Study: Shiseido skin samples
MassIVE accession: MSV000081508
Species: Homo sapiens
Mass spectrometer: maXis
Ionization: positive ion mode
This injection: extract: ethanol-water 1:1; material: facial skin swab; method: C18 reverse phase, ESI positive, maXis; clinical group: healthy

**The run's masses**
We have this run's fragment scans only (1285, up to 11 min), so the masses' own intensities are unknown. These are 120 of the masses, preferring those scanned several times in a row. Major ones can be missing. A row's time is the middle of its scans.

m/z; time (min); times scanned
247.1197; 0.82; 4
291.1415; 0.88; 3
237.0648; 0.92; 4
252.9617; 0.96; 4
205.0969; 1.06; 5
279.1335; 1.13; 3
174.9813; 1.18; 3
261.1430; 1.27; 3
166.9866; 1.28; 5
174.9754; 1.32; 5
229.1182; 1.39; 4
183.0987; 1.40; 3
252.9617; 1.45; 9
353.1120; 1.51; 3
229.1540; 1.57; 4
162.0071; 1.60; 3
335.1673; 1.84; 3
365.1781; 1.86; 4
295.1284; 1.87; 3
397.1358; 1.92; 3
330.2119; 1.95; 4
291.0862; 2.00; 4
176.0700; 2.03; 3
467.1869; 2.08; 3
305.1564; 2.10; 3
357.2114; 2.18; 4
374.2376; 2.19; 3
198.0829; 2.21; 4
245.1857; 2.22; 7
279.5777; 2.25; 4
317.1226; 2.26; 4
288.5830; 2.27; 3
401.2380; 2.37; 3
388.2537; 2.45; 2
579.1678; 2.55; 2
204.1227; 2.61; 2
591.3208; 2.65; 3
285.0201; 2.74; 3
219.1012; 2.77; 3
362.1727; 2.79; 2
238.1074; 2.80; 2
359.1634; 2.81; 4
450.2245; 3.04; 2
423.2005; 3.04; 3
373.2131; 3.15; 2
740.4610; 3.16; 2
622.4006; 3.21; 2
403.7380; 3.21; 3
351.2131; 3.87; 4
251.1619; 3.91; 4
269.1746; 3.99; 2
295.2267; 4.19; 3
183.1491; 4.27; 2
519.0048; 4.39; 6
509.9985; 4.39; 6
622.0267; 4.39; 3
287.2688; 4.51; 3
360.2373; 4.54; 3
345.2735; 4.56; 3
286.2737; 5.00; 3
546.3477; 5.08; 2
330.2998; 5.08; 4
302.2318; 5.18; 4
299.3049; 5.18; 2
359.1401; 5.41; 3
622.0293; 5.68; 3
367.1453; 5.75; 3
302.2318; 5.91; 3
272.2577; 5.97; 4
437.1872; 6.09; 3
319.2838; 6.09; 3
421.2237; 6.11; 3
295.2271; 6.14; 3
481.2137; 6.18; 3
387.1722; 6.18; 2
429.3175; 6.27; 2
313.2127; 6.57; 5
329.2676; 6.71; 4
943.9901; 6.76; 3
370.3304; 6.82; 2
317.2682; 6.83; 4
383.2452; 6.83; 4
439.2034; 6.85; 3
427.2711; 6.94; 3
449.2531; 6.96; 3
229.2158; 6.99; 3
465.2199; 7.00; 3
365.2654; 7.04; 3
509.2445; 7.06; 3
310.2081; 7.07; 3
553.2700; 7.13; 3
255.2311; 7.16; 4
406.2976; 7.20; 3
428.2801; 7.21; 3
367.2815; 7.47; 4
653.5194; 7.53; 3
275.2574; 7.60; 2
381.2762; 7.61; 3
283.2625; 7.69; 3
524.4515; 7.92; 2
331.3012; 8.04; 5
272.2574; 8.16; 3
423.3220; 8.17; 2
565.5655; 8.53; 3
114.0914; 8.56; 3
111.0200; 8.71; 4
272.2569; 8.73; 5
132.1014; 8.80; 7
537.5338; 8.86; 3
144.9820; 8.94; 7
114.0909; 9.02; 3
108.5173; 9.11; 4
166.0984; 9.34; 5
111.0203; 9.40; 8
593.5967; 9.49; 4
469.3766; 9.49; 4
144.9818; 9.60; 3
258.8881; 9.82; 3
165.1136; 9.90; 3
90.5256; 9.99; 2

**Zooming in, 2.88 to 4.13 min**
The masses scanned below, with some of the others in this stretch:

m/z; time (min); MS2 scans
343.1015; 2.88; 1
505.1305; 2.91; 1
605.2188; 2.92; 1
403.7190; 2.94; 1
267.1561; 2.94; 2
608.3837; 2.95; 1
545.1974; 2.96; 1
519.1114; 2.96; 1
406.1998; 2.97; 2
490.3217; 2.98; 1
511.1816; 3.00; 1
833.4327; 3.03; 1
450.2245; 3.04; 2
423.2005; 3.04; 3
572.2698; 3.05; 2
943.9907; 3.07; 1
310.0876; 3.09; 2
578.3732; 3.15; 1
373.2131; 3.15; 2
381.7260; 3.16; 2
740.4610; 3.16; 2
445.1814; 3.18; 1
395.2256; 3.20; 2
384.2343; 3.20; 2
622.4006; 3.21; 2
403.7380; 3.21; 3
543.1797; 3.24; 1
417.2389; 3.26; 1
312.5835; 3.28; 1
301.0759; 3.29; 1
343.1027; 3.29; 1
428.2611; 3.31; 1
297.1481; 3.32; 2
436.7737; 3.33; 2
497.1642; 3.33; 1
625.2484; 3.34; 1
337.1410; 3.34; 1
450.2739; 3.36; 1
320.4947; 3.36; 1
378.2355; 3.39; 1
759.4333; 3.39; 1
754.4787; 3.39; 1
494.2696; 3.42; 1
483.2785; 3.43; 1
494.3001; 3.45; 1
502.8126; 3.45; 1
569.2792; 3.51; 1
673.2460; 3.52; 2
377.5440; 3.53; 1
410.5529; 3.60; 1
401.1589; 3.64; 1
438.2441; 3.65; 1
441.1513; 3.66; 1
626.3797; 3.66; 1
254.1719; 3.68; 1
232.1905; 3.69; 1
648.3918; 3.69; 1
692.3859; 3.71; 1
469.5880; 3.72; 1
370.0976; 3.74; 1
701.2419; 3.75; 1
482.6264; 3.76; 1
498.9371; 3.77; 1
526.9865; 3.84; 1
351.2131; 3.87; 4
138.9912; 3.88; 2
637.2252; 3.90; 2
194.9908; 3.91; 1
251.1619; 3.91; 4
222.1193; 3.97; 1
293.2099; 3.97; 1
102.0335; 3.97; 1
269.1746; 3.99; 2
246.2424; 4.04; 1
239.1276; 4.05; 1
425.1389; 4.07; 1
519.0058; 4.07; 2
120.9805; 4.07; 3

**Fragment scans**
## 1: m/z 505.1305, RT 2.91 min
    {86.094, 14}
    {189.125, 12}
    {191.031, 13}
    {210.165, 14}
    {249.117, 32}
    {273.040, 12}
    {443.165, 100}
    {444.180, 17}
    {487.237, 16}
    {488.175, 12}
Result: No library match. Formula candidates: C27H20F3N4OS+, score 0.22.

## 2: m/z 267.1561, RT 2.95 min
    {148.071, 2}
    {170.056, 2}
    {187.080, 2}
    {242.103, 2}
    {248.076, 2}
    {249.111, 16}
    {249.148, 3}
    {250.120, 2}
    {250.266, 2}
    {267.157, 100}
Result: Ion formula C13H24NaO4+; adduct and structure open. A better scan would help confirm this.

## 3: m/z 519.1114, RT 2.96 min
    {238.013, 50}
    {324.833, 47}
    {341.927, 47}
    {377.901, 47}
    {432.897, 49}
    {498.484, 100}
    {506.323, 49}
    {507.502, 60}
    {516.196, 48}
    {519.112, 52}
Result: Ion formula C22H24NaO13+; adduct and structure open. This ion alone may not settle the call. Some main peaks are unassigned, so the spectrum may be mixed.

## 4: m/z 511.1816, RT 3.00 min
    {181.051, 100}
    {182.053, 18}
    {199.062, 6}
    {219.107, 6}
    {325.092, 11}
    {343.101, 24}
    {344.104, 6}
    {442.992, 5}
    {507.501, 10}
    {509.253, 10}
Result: Ion C24H31O12+, likely [M+H]+ of C24H30O12; structure open. (p = 0.75).
Peak formulas, by exact mass: 343.101 C15H19O9+; 325.092 C15H17O8+; 199.062 C9H11O5+; 181.051 C9H9O4+

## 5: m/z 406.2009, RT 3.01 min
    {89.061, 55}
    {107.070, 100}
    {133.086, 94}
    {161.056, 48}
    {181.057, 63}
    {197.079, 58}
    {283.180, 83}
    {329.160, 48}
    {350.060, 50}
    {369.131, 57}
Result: Ion formula probably C25H28NO4+. Possibly formed in the source. Some main peaks are unassigned, so the spectrum may be mixed.

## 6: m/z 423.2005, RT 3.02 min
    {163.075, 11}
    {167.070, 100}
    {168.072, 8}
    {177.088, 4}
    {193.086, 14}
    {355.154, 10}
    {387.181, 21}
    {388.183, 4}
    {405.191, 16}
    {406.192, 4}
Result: [M+H]+ of C22H30O8; a weak lead is 5,5'-Dimethoxysecoisolariciresinol, COc1cc(CC(CO)C(CO)Cc2cc(OC)c(O)c(OC)c2)cc(OC)c1O or something close to it. (p = 0.52). Class: Dibenzylbutane lignans.
Candidates for C22H30O8 [M+H]+, with the chance of each: 5,5'-Dimethoxysecoisolariciresinol, COc1cc(CC(CO)C(CO)Cc2cc(OC)c(O)c(OC)c2)cc(OC)c1O (0.34); other (0.66)
Peak formulas, by exact mass: 405.191 C22H29O7+ (loss of H2O); 387.181 C22H27O6+ (loss of 2 H2O); 355.154 C21H23O5+; 193.086 C11H13O3+; 167.070 C9H11O3+; 163.075 C10H11O2+

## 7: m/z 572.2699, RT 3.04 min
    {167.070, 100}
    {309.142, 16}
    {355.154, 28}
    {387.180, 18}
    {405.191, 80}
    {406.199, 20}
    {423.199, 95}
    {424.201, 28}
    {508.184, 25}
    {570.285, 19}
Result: Ion C27H42NO12+, likely [M+NH4]+ of C27H38O12; structure open. (p = 0.81).
Candidates for C27H38O12 [M+NH4]+, with the chance of each: Ssioriside, COc1cc(CC(CO)C(COC2OCC(O)C(O)C2O)Cc2cc(OC)c(O)c(OC)c2)cc(OC)c1O (0.38); other (0.62)
Peak formulas, by exact mass: 423.199 C22H31O8+; 405.191 C22H29O7+; 167.070 C9H11O3+

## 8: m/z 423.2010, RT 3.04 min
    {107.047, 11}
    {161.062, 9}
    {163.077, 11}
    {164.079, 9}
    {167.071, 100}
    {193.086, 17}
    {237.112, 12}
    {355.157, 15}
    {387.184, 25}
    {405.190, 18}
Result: [M+H]+ of C22H30O8; a weak lead is 5,5'-Dimethoxysecoisolariciresinol, COc1cc(CC(CO)C(CO)Cc2cc(OC)c(O)c(OC)c2)cc(OC)c1O or something close to it. (p = 0.51).
Candidates for C22H30O8 [M+H]+, with the chance of each: 5,5'-Dimethoxysecoisolariciresinol, COc1cc(CC(CO)C(CO)Cc2cc(OC)c(O)c(OC)c2)cc(OC)c1O (0.32); other (0.68)
Peak formulas, by exact mass: 405.190 C22H29O7+ (loss of H2O); 387.184 C22H27O6+ (loss of 2 H2O); 355.157 C21H23O5+; 237.112 C13H17O4+; 193.086 C11H13O3+; 167.071 C9H11O3+; 163.077 C10H11O2+; 161.062 C10H9O2+

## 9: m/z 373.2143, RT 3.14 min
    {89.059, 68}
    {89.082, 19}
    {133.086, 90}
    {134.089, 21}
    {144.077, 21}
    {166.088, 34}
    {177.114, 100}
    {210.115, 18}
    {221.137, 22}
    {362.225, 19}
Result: Likely magnesium adduct ion: MgC11H33N4O8+. (p = 0.58)

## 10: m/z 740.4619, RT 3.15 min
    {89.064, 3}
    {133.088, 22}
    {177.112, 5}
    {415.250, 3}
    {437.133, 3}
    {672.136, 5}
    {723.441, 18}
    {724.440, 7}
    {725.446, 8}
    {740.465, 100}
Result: Ion formula probably C32H70NO17+. (p = 0.75).
Peak formulas, by exact mass: 740.465 precursor; 724.440 C31H66NO17+ (loss of CH4); 723.441 C32H67O17+ (loss of NH3); 415.250 C18H39O10+; 177.112 C8H17O4+; 133.088 C6H13O3+

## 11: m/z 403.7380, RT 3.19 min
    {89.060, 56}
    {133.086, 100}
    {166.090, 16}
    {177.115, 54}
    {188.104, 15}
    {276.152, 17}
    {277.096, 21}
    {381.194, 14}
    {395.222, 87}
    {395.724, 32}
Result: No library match. No confident formula. Small ions: 89.060 C4H9O2+. Often a marker: 89.060 (polyethylene glycol unit); isomers are possible.

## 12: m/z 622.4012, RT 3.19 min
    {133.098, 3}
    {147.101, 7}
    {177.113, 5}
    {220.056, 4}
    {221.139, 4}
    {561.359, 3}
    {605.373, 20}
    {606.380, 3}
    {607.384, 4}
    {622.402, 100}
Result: Ion formula probably C27H60NO14+. A better scan would help confirm this. (p = 0.73).
Candidates for C27H56O14 [M+NH4]+, with the chance of each: COCCOCCOCCOCCOCCOCCOCCOCCOCCOCCOCCOCCOCCO (0.30); other (0.70)
Peak formulas, by exact mass: 622.402 precursor; 605.373 C27H57O14+ (loss of NH3); 221.139 C10H21O5+; 177.113 C8H17O4+; 147.101 C7H15O3+

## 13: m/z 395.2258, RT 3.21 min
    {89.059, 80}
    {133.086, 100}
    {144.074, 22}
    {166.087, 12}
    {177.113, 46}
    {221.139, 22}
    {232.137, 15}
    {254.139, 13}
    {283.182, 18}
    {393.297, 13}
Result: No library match. No confident formula. Small ions: 89.059 C4H9O2+. Often a marker: 89.059 (polyethylene glycol unit); isomers are possible.

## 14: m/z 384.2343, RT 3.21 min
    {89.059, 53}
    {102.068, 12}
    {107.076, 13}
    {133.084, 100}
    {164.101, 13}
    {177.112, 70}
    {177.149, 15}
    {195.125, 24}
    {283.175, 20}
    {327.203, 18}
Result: Ion formula probably C18H35NNaO6+. This ion alone may not settle the call.

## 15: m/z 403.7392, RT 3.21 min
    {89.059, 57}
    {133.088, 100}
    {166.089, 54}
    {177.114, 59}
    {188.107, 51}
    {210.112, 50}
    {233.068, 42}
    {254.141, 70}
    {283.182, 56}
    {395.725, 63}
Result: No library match. No confident formula. Small ions: 89.059 C4H9O2+. Often a marker: 89.059 (polyethylene glycol unit); isomers are possible.

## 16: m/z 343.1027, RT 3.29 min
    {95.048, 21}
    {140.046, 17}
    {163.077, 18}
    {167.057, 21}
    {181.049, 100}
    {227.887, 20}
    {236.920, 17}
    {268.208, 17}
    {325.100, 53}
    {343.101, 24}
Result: Ion formula probably C15H19O9+. Possibly formed in the source. (p = 0.64).
Peak formulas, by exact mass: 343.101 precursor; 181.049 C9H9O4+; 167.057 C5H11O6+; 163.077 C10H11O2+; 95.048 C6H7O+

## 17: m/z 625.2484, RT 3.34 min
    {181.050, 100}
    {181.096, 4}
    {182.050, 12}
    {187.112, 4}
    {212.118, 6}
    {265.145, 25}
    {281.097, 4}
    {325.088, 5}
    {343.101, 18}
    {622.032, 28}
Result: Ion formula probably C30H41O14+. (p = 0.81).
Candidates for C30H40O14 [M+H]+, with the chance of each: COc1cc(C(=O)OCC2OC(OC3CC4(C)COC(C)(C3)C4(O)C=CC(C)=CC(=O)O)C(O)C(O)C2O)cc(OC)c1O (0.23); other (0.77)
Peak formulas, by exact mass: 343.101 C15H19O9+; 325.088 C22H13O3+; 265.145 C15H21O4+; 181.050 C9H9O4+

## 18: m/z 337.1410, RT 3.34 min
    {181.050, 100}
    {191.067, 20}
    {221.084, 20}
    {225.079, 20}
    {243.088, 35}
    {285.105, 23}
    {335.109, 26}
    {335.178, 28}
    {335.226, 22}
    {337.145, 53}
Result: Ion formula probably C19H22NaO4+. This ion alone may not settle the call.

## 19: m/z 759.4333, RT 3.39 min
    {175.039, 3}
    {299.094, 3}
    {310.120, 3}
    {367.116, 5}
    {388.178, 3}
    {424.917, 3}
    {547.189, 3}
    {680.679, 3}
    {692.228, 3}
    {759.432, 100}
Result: Ion formula probably C33H68NaO17+. This ion alone may not settle the call.

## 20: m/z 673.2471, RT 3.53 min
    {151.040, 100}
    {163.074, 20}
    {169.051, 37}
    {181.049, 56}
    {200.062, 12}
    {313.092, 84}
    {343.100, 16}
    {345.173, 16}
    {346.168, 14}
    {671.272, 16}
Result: Ion C34H41O14+, likely [M+H]+ of C34H40O14; structure open. A better scan would help confirm this. (p = 0.82).
Peak formulas, by exact mass: 313.092 C14H17O8+; 181.049 C9H9O4+; 169.051 C8H9O4+; 151.040 C8H7O3+

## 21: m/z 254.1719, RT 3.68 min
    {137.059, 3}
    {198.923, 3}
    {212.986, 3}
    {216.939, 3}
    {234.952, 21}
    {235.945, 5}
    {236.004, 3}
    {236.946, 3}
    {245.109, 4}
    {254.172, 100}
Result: Ion formula C12H25NNaO3+; adduct and structure open. This ion alone may not settle the call.

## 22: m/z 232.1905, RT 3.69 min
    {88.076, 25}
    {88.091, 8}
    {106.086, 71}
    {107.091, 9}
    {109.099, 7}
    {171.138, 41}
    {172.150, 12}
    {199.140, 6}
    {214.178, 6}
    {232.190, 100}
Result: [M+H]+ of C12H25NO3, probably N,N-bis(2-hydroxyethyl)octanamide, CCCCCCCC(=O)N(CCO)CCO. (p = 0.77).
Candidates for C12H25NO3 [M+H]+, with the chance of each: N,N-bis(2-hydroxyethyl)octanamide, CCCCCCCC(=O)N(CCO)CCO (0.77); other (0.23)
Peak formulas, by exact mass: 232.190 precursor; 171.138 C10H19O2+ (loss of C2H7NO); 106.086 C4H12NO2+; 88.076 C4H10NO+

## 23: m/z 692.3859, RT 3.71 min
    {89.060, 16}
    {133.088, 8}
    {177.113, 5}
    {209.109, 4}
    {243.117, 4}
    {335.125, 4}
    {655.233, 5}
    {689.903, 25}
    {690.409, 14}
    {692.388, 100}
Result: Ion formula probably C31H59NNaO14+. This ion alone may not settle the call. (p = 0.75).
Peak formulas, by exact mass: 692.388 precursor; 177.113 C8H17O4+; 89.060 C4H9O2+

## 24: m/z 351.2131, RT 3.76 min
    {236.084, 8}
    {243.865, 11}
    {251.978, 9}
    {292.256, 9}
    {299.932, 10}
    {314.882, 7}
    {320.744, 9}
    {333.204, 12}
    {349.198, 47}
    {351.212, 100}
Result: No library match. Formula candidates: C15H31N2O7+, score 0.17. Losses from the precursor: H2O to 333.204.

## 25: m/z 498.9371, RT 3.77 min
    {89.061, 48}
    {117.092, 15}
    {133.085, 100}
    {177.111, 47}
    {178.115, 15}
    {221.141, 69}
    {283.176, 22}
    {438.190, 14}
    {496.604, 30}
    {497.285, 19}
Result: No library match. No confident formula. Small ions: 89.061 C4H9O2+. Often a marker: 89.061 (polyethylene glycol unit); isomers are possible.

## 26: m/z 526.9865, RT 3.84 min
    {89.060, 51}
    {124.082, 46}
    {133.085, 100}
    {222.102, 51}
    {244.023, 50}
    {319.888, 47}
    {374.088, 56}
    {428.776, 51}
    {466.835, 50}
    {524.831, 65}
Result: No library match. No confident formula. Small ions: 89.060 C4H9O2+. Often a marker: 89.060 (polyethylene glycol unit); isomers are possible.

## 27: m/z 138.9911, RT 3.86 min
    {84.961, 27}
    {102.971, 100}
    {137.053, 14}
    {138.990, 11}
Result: Likely calcium adduct ion: CaCH7O5+. A better scan would help confirm this. (p = 0.77)

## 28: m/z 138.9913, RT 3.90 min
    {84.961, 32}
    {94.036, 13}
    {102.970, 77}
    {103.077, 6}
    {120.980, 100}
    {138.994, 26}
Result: Likely calcium adduct ion: CaCH7O5+. (p = 0.79)

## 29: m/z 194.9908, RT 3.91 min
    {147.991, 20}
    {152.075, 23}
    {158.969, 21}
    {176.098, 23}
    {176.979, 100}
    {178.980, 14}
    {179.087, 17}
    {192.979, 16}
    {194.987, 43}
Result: Ion C6H4NaO6+, likely [M+Na]+ of C6H4O6; structure open. A better scan would help confirm this. (p = 0.73).
Candidates for C6H4O6 [M+Na]+, with the chance of each: Tetrahydroxyquinone, O=C1C(O)=C(O)C(=O)C(O)=C1O (0.09); 3-hydroxyfuran-2,4-dicarboxylic acid, O=C(O)c1coc(C(=O)O)c1O (in silico) (0.07); other (0.84)

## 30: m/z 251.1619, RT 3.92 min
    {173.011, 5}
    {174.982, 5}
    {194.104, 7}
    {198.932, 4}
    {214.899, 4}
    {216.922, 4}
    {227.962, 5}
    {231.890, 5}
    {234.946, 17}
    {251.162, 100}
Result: Ion formula probably C15H23O3+. This ion alone may not settle the call.

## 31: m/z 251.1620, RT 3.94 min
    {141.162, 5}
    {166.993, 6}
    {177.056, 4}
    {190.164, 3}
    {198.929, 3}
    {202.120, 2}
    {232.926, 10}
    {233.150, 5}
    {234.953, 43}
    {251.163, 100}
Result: Ion formula probably C15H23O3+. This ion alone may not settle the call.

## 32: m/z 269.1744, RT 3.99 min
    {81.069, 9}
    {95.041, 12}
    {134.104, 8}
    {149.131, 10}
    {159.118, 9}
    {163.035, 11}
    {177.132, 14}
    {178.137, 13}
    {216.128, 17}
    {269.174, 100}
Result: Ion formula C15H25O4+; adduct and structure open. A better scan would help confirm this.

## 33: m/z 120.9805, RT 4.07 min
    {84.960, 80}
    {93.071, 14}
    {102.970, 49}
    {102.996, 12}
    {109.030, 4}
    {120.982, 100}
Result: Reads as inorganic or metal-containing ion. A better scan would help confirm this. (p = 0.76)

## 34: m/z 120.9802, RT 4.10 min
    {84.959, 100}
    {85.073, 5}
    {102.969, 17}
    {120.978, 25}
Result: Reads as inorganic or metal-containing ion. A better scan would help confirm this. (p = 0.78)

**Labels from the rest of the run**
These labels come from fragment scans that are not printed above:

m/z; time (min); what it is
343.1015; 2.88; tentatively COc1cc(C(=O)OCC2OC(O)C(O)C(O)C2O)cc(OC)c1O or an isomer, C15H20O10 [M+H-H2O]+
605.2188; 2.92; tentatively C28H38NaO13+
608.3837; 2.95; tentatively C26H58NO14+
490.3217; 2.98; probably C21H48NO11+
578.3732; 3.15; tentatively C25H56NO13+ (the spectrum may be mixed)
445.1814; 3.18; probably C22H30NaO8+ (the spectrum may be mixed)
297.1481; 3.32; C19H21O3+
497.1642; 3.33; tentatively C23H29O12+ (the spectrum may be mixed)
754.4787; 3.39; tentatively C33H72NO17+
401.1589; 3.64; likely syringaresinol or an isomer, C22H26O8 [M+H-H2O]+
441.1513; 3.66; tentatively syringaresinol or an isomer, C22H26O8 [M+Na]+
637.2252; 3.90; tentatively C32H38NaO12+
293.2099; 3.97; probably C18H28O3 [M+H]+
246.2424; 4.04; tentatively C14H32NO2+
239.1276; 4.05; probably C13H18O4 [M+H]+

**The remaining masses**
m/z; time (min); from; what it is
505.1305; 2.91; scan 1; unassigned
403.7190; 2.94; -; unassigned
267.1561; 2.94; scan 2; probably C13H24NaO4+
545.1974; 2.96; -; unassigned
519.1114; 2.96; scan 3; probably C22H24NaO13+ (the spectrum may be mixed)
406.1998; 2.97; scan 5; tentatively C25H28NO4+ (the spectrum may be mixed), in a PEG-type series, so probably a contaminant
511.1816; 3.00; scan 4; probably C24H30O12 [M+H]+
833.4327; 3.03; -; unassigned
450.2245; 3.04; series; likely a PEG-type polymer or detergent, one of a series with steps of C2H4O
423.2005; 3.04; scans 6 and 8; tentatively 5,5'-Dimethoxysecoisolariciresinol or an isomer, C22H30O8 [M+H]+
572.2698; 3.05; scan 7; probably C27H38O12 [M+NH4]+
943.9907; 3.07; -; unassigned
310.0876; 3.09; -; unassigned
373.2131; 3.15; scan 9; probably a magnesium adduct ion, in a PEG-type series, so probably a contaminant
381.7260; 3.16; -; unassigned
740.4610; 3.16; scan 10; tentatively C32H70NO17+
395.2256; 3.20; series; likely a PEG-type polymer or detergent, one of a series with steps of C2H4O
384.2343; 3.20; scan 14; tentatively C18H35NNaO6+, in a PEG-type series, so probably a contaminant
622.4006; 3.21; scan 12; tentatively C27H60NO14+
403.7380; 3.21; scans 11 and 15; unassigned
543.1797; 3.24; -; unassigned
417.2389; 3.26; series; likely a PEG-type polymer or detergent, one of a series with steps of C2H4O
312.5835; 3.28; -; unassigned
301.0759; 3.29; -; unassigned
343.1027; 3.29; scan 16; tentatively C15H19O9+
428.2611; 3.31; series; likely a PEG-type polymer or detergent, one of a series with steps of C2H4O
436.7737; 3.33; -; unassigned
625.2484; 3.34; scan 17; tentatively C30H41O14+
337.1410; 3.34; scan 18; tentatively C19H22NaO4+
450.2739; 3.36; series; likely a PEG-type polymer or detergent, one of a series with steps of C2H4O
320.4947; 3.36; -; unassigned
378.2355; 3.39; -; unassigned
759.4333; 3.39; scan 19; tentatively C33H68NaO17+
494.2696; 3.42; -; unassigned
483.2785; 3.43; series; likely a PEG-type polymer or detergent, one of a series with steps of C2H4O
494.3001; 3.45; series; likely a PEG-type polymer or detergent, one of a series with steps of C2H4O
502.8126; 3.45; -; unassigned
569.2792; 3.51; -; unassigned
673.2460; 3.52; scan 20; probably C34H40O14 [M+H]+
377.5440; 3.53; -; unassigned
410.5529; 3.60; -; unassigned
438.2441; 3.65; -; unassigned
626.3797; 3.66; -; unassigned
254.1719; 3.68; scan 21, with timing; probably [M+Na]+ of the molecule that gives 232.1905 (likely N,N-bis(2-hydroxyethyl)octanamide), usually a lab contaminant
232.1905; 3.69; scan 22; likely N,N-bis(2-hydroxyethyl)octanamide, C12H25NO3 [M+H]+, usually a lab contaminant
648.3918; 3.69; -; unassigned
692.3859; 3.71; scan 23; tentatively C31H59NNaO14+
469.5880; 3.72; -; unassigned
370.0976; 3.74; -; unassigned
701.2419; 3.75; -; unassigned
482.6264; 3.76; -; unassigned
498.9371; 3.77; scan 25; unassigned
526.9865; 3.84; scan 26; unassigned
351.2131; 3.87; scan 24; unassigned
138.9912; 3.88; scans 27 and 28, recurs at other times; probably a calcium adduct ion (perhaps background, or a peak's tail)
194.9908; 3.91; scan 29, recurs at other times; probably C6H4O6 [M+Na]+ (perhaps background, or a peak's tail)
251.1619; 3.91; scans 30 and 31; tentatively C15H23O3+
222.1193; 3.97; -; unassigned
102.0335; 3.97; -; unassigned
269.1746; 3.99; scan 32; probably C15H25O4+
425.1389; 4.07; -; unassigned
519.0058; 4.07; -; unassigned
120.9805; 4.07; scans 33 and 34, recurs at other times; probably an inorganic or metal-containing ion (perhaps background, or a peak's tail)

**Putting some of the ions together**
- At 3.69 min, 2 masses probably come from one molecule, likely N,N-bis(2-hydroxyethyl)octanamide (C12H25NO3), usually a lab contaminant: 232.1905 [M+H]+ and 254.1719 [M+Na]+.